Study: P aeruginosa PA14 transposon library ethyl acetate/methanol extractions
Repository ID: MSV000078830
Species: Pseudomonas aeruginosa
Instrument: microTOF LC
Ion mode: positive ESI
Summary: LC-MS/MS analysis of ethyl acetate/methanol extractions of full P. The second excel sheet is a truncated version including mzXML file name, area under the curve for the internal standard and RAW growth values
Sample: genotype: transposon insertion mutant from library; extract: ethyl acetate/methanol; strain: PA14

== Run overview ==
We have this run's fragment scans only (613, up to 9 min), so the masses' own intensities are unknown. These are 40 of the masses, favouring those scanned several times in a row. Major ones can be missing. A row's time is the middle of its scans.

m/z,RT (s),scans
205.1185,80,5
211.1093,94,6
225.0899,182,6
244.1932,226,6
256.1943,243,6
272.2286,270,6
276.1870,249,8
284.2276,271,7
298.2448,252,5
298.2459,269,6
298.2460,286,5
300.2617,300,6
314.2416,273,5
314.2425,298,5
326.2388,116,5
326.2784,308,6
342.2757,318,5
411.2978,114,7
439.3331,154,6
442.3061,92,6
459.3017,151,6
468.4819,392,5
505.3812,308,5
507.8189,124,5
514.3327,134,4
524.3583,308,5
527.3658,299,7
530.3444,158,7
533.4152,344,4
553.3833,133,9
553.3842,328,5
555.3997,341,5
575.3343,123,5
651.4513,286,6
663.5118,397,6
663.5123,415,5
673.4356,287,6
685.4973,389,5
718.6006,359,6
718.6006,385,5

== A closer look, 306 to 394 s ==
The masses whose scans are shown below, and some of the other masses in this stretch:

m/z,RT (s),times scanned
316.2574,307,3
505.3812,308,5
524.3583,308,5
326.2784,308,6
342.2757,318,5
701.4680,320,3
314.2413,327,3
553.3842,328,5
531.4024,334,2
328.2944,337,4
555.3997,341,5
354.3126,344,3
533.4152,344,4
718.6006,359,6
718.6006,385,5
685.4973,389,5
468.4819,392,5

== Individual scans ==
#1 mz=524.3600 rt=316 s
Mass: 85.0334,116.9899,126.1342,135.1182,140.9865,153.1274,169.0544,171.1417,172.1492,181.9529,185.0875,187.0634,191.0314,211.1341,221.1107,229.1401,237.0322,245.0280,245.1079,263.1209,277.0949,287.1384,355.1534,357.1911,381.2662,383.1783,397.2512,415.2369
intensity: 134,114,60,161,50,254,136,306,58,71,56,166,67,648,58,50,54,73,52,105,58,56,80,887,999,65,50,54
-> Ion formula probably C29H50NO7+. Confidence 0.57.
Peak assignments: 381.2662: C22H37O5+ | 357.1911: C18H29O7+ | 211.1341: C12H19O3+ | 153.1274: C10H17O+ | 135.1182: C10H15+

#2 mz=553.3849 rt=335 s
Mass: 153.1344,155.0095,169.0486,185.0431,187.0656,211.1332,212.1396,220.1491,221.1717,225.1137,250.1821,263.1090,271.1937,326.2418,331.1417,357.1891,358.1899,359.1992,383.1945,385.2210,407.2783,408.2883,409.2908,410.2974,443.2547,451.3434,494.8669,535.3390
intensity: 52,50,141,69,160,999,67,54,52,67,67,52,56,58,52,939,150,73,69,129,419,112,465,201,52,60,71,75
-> Ion formula probably C33H54NaO5+. Another ion of the same compound would help confirm this. Confidence 0.62.
Peak assignments: 225.1137: C12H17O4+ | 211.1332: C12H19O3+

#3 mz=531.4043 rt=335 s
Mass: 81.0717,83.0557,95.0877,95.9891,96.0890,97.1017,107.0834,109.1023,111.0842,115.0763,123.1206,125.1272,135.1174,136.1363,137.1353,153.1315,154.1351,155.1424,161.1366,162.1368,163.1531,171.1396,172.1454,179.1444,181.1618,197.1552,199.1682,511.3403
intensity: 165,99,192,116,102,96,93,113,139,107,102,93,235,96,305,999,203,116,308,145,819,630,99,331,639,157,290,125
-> Ion formula probably C33H55O5+. A better scan would help confirm this. Some main peaks are unassigned, so the spectrum may be mixed.

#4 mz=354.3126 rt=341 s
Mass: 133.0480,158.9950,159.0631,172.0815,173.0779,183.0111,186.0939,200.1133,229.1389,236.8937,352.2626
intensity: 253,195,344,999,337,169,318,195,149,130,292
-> Ion formula C23H41NNa+; adduct and structure open. Another ion of the same compound would help confirm this.

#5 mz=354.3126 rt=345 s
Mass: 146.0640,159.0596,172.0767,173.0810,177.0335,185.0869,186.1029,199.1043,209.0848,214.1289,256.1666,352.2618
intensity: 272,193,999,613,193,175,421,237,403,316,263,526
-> Ion formula C23H41NNa+; adduct and structure open. Another ion of the same compound would help confirm this.

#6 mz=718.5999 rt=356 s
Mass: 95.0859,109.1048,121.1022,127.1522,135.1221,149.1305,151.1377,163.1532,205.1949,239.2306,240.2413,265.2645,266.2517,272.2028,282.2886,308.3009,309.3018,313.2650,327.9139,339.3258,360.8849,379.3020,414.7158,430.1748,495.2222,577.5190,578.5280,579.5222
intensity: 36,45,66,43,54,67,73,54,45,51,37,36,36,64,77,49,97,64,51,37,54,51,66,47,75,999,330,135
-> Ion formula probably C44H80NO6+. Confidence 0.57.
Peak assignments: 577.5190: C37H69O4+ | 272.2028: C18H26NO+ | 205.1949: C15H25+ | 121.1022: C9H13+

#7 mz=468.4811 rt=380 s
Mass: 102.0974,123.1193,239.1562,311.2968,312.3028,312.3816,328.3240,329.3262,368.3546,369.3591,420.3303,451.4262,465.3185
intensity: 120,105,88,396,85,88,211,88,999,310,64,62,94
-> Ion formula probably C30H62NO2+. Confidence 0.67.
Peak assignments: 368.3546: C23H46NO2+ | 328.3240: C20H42NO2+ | 311.2968: C20H39O2+

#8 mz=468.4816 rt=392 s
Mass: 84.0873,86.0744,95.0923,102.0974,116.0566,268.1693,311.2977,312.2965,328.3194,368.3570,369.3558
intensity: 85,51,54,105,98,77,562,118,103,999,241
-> Ion formula probably C30H62NO2+. Some main peaks are unassigned, so the spectrum may be mixed.

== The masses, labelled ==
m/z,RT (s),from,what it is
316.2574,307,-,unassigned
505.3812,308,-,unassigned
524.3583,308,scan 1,tentatively C29H50NO7+
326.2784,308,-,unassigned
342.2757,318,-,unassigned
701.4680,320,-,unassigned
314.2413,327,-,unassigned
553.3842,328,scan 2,tentatively C33H54NaO5+
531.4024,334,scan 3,tentatively C33H55O5+ (the spectrum may be mixed)
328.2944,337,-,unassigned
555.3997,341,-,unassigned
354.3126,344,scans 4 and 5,probably C23H41NNa+
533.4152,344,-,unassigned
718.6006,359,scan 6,tentatively C44H80NO6+
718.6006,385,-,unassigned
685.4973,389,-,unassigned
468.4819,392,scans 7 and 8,tentatively C30H62NO2+